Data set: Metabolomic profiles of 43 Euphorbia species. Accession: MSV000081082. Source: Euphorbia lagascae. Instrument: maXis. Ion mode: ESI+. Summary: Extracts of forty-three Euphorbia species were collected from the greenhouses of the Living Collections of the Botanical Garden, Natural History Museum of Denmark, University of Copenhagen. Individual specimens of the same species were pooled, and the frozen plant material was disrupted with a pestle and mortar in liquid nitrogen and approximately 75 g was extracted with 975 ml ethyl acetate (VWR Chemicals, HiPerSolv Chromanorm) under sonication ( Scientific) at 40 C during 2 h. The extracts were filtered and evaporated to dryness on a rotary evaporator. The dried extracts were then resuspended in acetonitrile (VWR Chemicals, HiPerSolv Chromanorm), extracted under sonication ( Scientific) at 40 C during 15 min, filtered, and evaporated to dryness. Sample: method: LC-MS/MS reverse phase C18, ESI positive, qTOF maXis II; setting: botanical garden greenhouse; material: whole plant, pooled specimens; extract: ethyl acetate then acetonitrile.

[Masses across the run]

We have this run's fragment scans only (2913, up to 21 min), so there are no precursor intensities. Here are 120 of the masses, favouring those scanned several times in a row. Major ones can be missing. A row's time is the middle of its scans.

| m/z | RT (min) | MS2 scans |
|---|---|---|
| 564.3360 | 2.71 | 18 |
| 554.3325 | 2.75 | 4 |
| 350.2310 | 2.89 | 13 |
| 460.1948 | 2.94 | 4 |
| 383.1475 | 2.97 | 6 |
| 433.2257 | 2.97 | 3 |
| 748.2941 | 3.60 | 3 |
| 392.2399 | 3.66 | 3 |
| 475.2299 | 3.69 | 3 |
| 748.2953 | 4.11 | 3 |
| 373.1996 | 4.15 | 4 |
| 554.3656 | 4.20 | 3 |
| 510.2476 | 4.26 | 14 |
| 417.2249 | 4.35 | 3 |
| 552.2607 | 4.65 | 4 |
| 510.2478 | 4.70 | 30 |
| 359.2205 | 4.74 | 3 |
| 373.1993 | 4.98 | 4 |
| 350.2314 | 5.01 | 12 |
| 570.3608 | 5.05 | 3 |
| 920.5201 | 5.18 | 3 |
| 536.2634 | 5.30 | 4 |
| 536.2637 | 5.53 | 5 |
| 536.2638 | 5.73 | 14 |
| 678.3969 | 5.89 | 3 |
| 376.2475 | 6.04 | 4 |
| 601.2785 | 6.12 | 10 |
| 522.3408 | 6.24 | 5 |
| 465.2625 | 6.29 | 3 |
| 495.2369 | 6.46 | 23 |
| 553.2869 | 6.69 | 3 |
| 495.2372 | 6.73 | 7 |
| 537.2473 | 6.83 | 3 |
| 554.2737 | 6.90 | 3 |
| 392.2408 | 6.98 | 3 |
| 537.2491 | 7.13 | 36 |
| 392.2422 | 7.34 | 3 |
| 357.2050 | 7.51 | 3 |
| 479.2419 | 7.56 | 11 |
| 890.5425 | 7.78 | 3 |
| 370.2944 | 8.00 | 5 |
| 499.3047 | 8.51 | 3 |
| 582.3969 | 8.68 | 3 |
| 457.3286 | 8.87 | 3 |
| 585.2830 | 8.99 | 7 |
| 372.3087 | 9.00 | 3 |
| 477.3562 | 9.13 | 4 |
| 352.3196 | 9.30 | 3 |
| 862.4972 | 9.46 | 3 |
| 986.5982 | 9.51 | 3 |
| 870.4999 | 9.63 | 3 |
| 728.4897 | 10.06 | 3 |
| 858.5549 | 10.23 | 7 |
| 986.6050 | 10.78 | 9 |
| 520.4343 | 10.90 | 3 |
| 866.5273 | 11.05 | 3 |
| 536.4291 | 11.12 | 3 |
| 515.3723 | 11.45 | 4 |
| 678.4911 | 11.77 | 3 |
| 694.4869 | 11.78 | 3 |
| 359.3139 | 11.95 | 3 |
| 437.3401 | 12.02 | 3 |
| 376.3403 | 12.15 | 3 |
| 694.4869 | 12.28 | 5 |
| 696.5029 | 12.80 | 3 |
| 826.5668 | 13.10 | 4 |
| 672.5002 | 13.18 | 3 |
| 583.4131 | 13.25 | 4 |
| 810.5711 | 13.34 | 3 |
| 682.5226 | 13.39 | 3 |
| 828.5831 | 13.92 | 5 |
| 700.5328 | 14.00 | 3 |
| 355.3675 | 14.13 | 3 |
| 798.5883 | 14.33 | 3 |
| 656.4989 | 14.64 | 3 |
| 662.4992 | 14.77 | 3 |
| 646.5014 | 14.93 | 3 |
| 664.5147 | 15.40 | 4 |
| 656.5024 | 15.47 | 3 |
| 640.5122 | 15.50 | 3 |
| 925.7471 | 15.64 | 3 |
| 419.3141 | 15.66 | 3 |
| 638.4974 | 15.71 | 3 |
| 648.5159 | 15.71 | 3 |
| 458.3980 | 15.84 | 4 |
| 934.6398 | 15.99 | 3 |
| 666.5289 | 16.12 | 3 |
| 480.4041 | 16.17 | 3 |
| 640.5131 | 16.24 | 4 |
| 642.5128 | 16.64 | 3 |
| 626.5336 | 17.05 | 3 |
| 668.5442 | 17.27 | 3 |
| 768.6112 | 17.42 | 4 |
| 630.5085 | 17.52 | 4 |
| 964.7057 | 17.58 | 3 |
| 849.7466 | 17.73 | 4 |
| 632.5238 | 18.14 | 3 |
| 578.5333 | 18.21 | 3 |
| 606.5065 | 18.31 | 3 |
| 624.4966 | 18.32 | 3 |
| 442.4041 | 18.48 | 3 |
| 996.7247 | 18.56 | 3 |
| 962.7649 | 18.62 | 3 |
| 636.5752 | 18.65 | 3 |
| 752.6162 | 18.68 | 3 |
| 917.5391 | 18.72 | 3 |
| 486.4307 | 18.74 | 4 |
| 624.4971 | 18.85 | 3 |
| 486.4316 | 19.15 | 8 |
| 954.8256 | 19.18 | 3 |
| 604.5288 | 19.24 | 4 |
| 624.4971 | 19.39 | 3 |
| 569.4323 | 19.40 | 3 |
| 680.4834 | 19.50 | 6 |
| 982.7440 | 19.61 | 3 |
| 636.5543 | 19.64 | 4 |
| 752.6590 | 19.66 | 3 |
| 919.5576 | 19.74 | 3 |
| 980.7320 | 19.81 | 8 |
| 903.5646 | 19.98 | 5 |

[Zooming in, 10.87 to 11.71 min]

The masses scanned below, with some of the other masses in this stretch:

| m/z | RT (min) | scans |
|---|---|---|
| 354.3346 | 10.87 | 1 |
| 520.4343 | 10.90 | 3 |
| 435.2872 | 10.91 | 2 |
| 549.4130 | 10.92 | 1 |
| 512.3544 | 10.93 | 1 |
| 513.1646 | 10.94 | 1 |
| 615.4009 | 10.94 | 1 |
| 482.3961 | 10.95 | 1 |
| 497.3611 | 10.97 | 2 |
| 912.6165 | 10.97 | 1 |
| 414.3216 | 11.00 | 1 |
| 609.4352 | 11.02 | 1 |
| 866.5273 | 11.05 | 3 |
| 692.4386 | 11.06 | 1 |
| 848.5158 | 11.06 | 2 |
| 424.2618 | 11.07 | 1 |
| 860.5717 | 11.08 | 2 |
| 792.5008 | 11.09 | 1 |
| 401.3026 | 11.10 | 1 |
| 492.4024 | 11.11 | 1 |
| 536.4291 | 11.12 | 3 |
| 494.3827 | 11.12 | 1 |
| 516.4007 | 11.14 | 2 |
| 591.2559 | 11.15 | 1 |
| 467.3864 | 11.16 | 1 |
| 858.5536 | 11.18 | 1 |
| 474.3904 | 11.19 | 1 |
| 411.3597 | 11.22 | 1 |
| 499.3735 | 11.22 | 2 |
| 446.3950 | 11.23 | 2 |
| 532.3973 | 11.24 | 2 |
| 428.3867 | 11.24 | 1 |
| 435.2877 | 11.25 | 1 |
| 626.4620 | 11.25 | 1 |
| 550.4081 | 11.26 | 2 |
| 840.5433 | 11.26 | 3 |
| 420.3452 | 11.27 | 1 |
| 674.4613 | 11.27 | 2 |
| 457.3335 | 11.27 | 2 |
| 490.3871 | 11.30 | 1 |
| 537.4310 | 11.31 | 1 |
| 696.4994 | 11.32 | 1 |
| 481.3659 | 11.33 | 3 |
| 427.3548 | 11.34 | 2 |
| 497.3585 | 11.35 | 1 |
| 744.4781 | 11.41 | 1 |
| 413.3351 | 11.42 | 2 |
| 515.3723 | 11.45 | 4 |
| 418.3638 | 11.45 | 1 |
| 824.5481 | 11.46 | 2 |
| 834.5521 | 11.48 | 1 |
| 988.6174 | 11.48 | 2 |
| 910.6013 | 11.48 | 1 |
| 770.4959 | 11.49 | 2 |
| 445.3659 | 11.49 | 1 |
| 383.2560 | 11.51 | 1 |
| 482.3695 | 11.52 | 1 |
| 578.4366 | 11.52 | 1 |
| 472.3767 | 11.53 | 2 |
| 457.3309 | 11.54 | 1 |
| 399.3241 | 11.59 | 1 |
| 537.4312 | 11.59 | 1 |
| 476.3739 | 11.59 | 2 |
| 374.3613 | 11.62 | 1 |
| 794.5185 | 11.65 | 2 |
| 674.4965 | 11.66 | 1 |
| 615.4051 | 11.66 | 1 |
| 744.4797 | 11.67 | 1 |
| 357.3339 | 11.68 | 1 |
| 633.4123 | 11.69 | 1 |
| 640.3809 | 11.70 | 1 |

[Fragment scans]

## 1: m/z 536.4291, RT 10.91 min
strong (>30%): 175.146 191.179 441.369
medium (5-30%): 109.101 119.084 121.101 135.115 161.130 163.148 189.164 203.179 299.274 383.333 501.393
Ion formula probably C32H58NO5+. (p = 0.88).
Annotated peaks:
501.393 C32H53O4+ loss of H2O + NH3
441.369 C30H49O2+
203.179 C15H23+
191.179 C14H23+
175.146 C13H19+
163.148 C12H19+
119.084 C9H11+
109.101 C8H13+

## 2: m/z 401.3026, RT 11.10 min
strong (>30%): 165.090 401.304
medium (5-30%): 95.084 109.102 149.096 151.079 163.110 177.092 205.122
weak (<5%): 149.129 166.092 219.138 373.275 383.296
Ion formula probably C26H41O3+. (p = 0.51).
Possible structures for C26H42O4 [M+H-H2O]+ (probability):
11'-Carboxy-alpha-chromanol, Cc1c(C)c2c(c(C)c1O)CCC(C)(CCCC(C)CCCC(C)CCC(=O)O)O2 (29%)
other (71%)
Annotated peaks:
401.304 C26H41O3+ (precursor)
205.122 C13H17O2+ loss of C13H24O
165.090 C10H13O2+
163.110 C11H15O+
95.084 C7H11+

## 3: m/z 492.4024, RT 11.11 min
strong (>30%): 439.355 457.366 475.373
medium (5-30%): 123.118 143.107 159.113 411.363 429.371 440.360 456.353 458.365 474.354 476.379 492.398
Ion C30H54NO4+, likely [M+NH4]+ of C30H50O4; structure open. (p = 0.96).
Annotated peaks:
492.398 C30H54NO4+ (precursor)
475.373 C30H51O4+ loss of NH3
457.366 C30H49O3+ loss of H2O + NH3
439.355 C30H47O2+ loss of 2 H2O + NH3
429.371 C29H49O2+ loss of CH5NO2

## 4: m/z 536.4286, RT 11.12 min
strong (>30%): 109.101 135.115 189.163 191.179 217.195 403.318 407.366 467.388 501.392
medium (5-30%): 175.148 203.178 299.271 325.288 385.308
Ion formula C32H58NO5+; adduct and structure open.

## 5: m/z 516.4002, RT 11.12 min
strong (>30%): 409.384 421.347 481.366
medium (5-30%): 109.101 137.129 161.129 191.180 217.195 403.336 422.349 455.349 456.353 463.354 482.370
No confident formula. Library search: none.

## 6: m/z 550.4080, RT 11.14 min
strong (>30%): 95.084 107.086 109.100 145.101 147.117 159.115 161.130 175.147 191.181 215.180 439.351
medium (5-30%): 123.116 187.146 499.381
Ion formula C32H56NO6+; adduct and structure open.

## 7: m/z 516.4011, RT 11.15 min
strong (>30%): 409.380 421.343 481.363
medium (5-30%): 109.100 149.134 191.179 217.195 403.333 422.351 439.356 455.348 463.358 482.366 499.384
Losses from the precursor: H2O + NH3 to 481.363. By mass alone: 109.100 C8H13+. No confident formula. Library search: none.

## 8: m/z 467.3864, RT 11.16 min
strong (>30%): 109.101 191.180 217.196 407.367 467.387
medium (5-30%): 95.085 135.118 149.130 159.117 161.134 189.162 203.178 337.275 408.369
Ion formula probably C32H51O2+. The call may need more than this one scan.

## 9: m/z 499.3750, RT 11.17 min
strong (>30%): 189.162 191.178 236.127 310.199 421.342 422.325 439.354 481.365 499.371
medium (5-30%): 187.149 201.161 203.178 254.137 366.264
Ion formula probably C32H51O4+. A better scan would help confirm this.

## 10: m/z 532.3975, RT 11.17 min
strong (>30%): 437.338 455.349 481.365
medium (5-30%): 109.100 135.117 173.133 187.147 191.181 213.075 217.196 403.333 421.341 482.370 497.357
Ion C32H54NO5+, likely [M+NH4]+ of C32H50O5; structure open. (p = 0.84).
Annotated peaks:
497.357 C32H49O4+ loss of H2O + NH3
455.349 C30H47O3+ loss of C2H7NO2
437.338 C30H45O2+
421.341 C30H45O+
403.333 C30H43+
213.075 C10H13O5+
187.147 C14H19+
109.100 C8H13+

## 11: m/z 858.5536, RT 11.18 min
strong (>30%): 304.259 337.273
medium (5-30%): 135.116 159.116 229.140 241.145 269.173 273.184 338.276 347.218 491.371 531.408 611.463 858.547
By mass alone: 159.116 C12H15+. No confident formula. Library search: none.

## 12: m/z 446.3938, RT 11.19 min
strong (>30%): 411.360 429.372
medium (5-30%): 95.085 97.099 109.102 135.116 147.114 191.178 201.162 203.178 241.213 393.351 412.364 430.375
By mass alone: 95.085 C7H11+. No confident formula. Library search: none.

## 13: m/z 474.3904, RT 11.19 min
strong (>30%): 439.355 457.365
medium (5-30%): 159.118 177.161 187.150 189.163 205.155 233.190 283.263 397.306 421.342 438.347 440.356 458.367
Ranked ion formulas (unconfirmed): C30H52NO3+ 0.81. Assuming C30H52NO3+: fragment formulas: 457.365 C30H49O3+, 439.355 C30H47O2+, 421.342 C30H45O+, 397.306 C27H41O2+, 189.163 C14H21+. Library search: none.

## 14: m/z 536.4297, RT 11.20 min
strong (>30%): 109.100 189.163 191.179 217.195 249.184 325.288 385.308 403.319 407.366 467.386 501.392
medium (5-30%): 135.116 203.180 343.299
Ion formula C32H58NO5+; adduct and structure open. (p = 1.00).
Annotated peaks:
501.392 C32H53O4+ loss of H2O + NH3
407.366 C30H47+
403.319 C26H43O3+ loss of C6H15NO2
343.299 C24H39O+ loss of C8H19NO4
249.184 C16H25O2+
217.195 C16H25+
189.163 C14H21+
109.100 C8H13+

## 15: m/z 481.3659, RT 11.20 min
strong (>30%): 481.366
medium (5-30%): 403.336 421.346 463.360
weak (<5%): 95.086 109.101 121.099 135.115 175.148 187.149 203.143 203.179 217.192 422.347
By mass alone: 109.101 C8H13+. No confident formula. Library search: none.

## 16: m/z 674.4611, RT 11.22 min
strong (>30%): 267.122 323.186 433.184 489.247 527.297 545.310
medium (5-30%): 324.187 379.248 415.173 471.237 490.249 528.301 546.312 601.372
Ion formula C39H64NO8+; adduct and structure open. (p = 0.94).
Annotated peaks:
601.372 C35H53O8+ loss of C4H11N
489.247 C27H37O8+ loss of C12H27N
433.184 C23H29O8+
323.186 C21H25NO2+•
267.122 C14H19O5+

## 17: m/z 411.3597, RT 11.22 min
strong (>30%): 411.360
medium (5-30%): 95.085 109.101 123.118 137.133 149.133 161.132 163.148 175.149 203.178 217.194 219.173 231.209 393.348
Ion formula C29H47O+; adduct and structure open. (p = 0.96).
Annotated peaks:
411.360 C29H47O+ (precursor)
393.348 C29H45+ loss of H2O
231.209 C17H27+ loss of C12H20O
219.173 C15H23O+ loss of C14H24
217.194 C16H25+ loss of C13H22O
203.178 C15H23+
109.101 C8H13+
95.085 C7H11+

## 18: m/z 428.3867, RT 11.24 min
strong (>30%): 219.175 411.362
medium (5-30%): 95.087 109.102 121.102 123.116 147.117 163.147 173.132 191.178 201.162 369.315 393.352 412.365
Ion formula probably C29H50NO+. Another ion of the same compound would help confirm this.

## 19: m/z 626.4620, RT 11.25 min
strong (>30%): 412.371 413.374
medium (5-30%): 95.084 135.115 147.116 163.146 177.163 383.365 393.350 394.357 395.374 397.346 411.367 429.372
Ion C35H64NO8+, likely [M+NH4]+ of C35H60O8; structure open.

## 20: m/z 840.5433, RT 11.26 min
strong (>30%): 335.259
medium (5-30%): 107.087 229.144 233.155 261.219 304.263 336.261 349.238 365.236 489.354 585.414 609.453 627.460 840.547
Ion formula probably C45H78NO13+. (p = 0.56).
Annotated peaks:
840.547 C45H78NO13+ (precursor)
609.453 C32H65O10+
489.354 C30H49O5+
349.238 C24H31NO+•
335.259 C24H33N+•
304.263 C20H34NO+
261.219 C18H29O+
229.144 C15H19NO+•

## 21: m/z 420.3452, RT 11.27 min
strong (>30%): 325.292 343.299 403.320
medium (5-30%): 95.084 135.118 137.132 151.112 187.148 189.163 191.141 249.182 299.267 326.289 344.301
By mass alone: 137.132 C10H17+, 95.084 C7H11+. No confident formula. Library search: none.

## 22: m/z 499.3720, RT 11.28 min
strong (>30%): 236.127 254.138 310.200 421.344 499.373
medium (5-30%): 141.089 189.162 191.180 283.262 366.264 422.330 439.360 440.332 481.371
Ranked ion formulas (unconfirmed): C27H51N2O6+ 0.76. The first would be C27H47NO6 as [M+NH4]+. Assuming C27H51N2O6+: assigned ions: 440.332 C25H46NO5+, 310.200 C17H28NO4+, 283.262 C18H35O2+, 254.138 C13H20NO4+, 236.127 C13H18NO3+, 189.162 C14H21+, 141.089 C8H13O2+. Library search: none.

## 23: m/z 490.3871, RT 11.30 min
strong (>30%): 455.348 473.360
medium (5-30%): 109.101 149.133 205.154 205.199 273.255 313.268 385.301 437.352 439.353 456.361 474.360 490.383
Ion formula C30H52NO4+; adduct and structure open. (p = 0.98).
Annotated peaks:
490.383 C30H52NO4+ (precursor)
473.360 C30H49O4+ loss of NH3
455.348 C30H47O3+ loss of H2O + NH3
273.255 C20H33+
109.101 C8H13+

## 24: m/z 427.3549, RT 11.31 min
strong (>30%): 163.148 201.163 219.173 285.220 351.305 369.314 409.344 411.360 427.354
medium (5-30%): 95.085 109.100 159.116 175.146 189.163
Ion formula C29H47O2+; adduct and structure open. (p = 0.98).
Annotated peaks:
427.354 C29H47O2+ (precursor)
409.344 C29H45O+ loss of H2O
369.314 C26H41O+ loss of C3H6O
285.220 C20H29O+ loss of C9H18O
219.173 C15H23O+
201.163 C15H21+
189.163 C14H21+
175.146 C13H19+
163.148 C12H19+
159.116 C12H15+
109.100 C8H13+
95.085 C7H11+

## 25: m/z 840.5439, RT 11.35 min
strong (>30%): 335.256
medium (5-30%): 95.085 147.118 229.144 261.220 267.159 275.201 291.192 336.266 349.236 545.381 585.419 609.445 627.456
Ion formula probably C45H78NO13+. (p = 0.56).
Annotated peaks:
627.456 C39H63O6+
545.381 C33H53O6+
349.236 C21H33O4+
336.266 C24H34N+
335.256 C21H35O3+
291.192 C18H27O3+
267.159 C18H21NO+•
261.220 C18H29O+
229.144 C15H19NO+•
95.085 C7H11+

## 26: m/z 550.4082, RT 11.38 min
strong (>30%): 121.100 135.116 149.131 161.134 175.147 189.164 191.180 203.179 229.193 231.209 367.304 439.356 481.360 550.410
No confident formula. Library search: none.

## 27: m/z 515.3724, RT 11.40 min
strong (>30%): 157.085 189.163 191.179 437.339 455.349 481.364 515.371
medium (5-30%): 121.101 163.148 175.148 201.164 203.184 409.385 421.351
Ion C32H51O5+, likely [M+H]+ of C32H50O5; structure open. (p = 0.82).
Annotated peaks:
515.371 C32H51O5+ (precursor)
455.349 C30H47O3+ loss of C2H4O2
437.339 C30H45O2+ loss of C2H6O3
191.179 C14H23+
189.163 C14H21+
157.085 C8H13O3+

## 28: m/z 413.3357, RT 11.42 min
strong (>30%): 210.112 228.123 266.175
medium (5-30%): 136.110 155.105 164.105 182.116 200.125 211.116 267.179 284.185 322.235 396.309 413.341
Ion C23H45N2O4+, likely [M+NH4]+ of C23H41NO4; structure open. (p = 0.80).
Annotated peaks:
396.309 C23H42NO4+ loss of NH3
284.185 C15H26NO4+ loss of C8H19N
210.112 C11H16NO3+
182.116 C10H16NO2+
164.105 C10H14NO+
155.105 C9H15O2+
136.110 C9H14N+

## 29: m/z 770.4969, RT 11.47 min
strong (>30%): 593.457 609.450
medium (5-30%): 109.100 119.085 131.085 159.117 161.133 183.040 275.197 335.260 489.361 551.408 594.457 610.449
By mass alone: 131.085 C10H11+, 119.085 C9H11+, 109.100 C8H13+. No confident formula. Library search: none.

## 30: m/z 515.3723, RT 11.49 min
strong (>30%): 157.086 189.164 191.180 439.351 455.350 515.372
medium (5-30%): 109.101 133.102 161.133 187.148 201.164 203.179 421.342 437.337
Ion formula probably C32H51O5+. Another ion of the same compound would help confirm this.

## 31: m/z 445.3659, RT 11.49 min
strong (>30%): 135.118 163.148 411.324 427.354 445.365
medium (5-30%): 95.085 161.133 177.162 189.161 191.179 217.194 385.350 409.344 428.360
Ion formula C29H49O3+; adduct and structure open. (p = 0.99).
Annotated peaks:
445.365 C29H49O3+ (precursor)
428.360 C29H48O2+•
427.354 C29H47O2+ loss of H2O
411.324 C28H43O2+
409.344 C29H45O+ loss of 2 H2O
217.194 C16H25+
177.162 C13H21+
163.148 C12H19+
95.085 C7H11+

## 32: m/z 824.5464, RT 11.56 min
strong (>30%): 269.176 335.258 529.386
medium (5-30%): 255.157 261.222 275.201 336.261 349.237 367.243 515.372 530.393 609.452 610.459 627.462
No confident formula. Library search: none.

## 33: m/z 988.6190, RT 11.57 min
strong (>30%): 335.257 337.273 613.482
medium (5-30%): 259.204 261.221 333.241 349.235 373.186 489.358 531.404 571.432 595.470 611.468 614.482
No confident formula. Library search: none.

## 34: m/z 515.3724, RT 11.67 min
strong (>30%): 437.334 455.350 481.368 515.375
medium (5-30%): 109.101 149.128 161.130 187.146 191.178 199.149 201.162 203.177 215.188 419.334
Ion formula probably C32H51O5+. Another ion of the same compound would help confirm this. (p = 0.62).
Annotated peaks:
455.350 C30H47O3+ loss of C2H4O2
203.177 C15H23+
201.162 C15H21+
191.178 C14H23+
187.146 C14H19+
109.101 C8H13+

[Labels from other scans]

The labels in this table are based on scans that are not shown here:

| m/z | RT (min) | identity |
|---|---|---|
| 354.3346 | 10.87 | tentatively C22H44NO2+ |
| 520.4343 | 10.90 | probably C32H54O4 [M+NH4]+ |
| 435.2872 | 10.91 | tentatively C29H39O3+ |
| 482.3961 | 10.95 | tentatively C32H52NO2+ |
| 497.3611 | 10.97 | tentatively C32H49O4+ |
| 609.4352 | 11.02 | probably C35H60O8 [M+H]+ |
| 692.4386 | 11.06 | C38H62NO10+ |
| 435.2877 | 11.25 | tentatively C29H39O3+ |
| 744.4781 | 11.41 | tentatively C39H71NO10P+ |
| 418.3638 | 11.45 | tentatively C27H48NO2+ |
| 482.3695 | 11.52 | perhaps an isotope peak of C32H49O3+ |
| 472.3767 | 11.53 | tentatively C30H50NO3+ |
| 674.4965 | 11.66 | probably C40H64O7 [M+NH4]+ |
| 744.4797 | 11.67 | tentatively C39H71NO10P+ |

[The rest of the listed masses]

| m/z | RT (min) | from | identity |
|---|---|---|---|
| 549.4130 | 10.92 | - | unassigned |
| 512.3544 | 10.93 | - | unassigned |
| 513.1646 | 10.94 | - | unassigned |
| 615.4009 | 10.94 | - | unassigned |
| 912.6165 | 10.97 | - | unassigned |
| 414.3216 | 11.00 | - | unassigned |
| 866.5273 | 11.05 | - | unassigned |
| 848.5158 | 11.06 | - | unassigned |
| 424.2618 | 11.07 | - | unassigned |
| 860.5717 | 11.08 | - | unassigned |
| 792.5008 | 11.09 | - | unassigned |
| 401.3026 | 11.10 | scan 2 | tentatively C26H41O3+ |
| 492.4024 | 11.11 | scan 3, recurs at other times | probably C30H50O4 [M+NH4]+ (perhaps background, or a peak's tail) |
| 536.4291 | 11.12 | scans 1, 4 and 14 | tentatively C32H58NO5+ |
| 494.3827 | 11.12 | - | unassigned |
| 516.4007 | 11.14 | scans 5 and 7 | unassigned |
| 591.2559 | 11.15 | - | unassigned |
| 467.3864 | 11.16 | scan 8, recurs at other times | tentatively C32H51O2+ (perhaps background, or a peak's tail) |
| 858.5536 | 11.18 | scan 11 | unassigned |
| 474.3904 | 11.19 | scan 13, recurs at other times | unassigned (perhaps background, or a peak's tail) |
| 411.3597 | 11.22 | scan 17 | C29H47O+ |
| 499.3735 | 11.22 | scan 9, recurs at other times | tentatively C32H51O4+ (perhaps background, or a peak's tail) |
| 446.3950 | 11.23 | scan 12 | unassigned |
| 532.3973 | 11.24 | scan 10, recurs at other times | probably C32H50O5 [M+NH4]+ (perhaps background, or a peak's tail) |
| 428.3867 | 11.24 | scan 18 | tentatively C29H50NO+ |
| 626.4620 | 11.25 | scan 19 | probably C35H60O8 [M+NH4]+ |
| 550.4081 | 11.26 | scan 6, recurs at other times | probably C32H56NO6+ (perhaps background, or a peak's tail) |
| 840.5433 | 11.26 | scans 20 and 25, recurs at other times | tentatively C45H78NO13+ (perhaps background, or a peak's tail) |
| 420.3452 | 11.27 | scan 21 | unassigned |
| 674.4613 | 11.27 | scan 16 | C39H64NO8+ |
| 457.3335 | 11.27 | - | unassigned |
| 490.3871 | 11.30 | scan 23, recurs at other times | C30H52NO4+ (perhaps background, or a peak's tail) |
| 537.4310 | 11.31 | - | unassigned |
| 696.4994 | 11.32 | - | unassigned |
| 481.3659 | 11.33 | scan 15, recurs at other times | unassigned (perhaps background, or a peak's tail) |
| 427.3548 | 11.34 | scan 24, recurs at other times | C29H47O2+ (perhaps background, or a peak's tail) |
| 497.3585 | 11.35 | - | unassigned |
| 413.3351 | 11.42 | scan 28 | probably C23H41NO4 [M+NH4]+ |
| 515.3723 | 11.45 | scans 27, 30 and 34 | probably C32H50O5 [M+H]+ |
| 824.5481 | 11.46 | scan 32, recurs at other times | unassigned (perhaps background, or a peak's tail) |
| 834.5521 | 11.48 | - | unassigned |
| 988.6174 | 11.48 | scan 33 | unassigned |
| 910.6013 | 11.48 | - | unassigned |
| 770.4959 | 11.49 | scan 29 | unassigned |
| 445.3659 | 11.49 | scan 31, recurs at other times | C29H49O3+ (perhaps background, or a peak's tail) |
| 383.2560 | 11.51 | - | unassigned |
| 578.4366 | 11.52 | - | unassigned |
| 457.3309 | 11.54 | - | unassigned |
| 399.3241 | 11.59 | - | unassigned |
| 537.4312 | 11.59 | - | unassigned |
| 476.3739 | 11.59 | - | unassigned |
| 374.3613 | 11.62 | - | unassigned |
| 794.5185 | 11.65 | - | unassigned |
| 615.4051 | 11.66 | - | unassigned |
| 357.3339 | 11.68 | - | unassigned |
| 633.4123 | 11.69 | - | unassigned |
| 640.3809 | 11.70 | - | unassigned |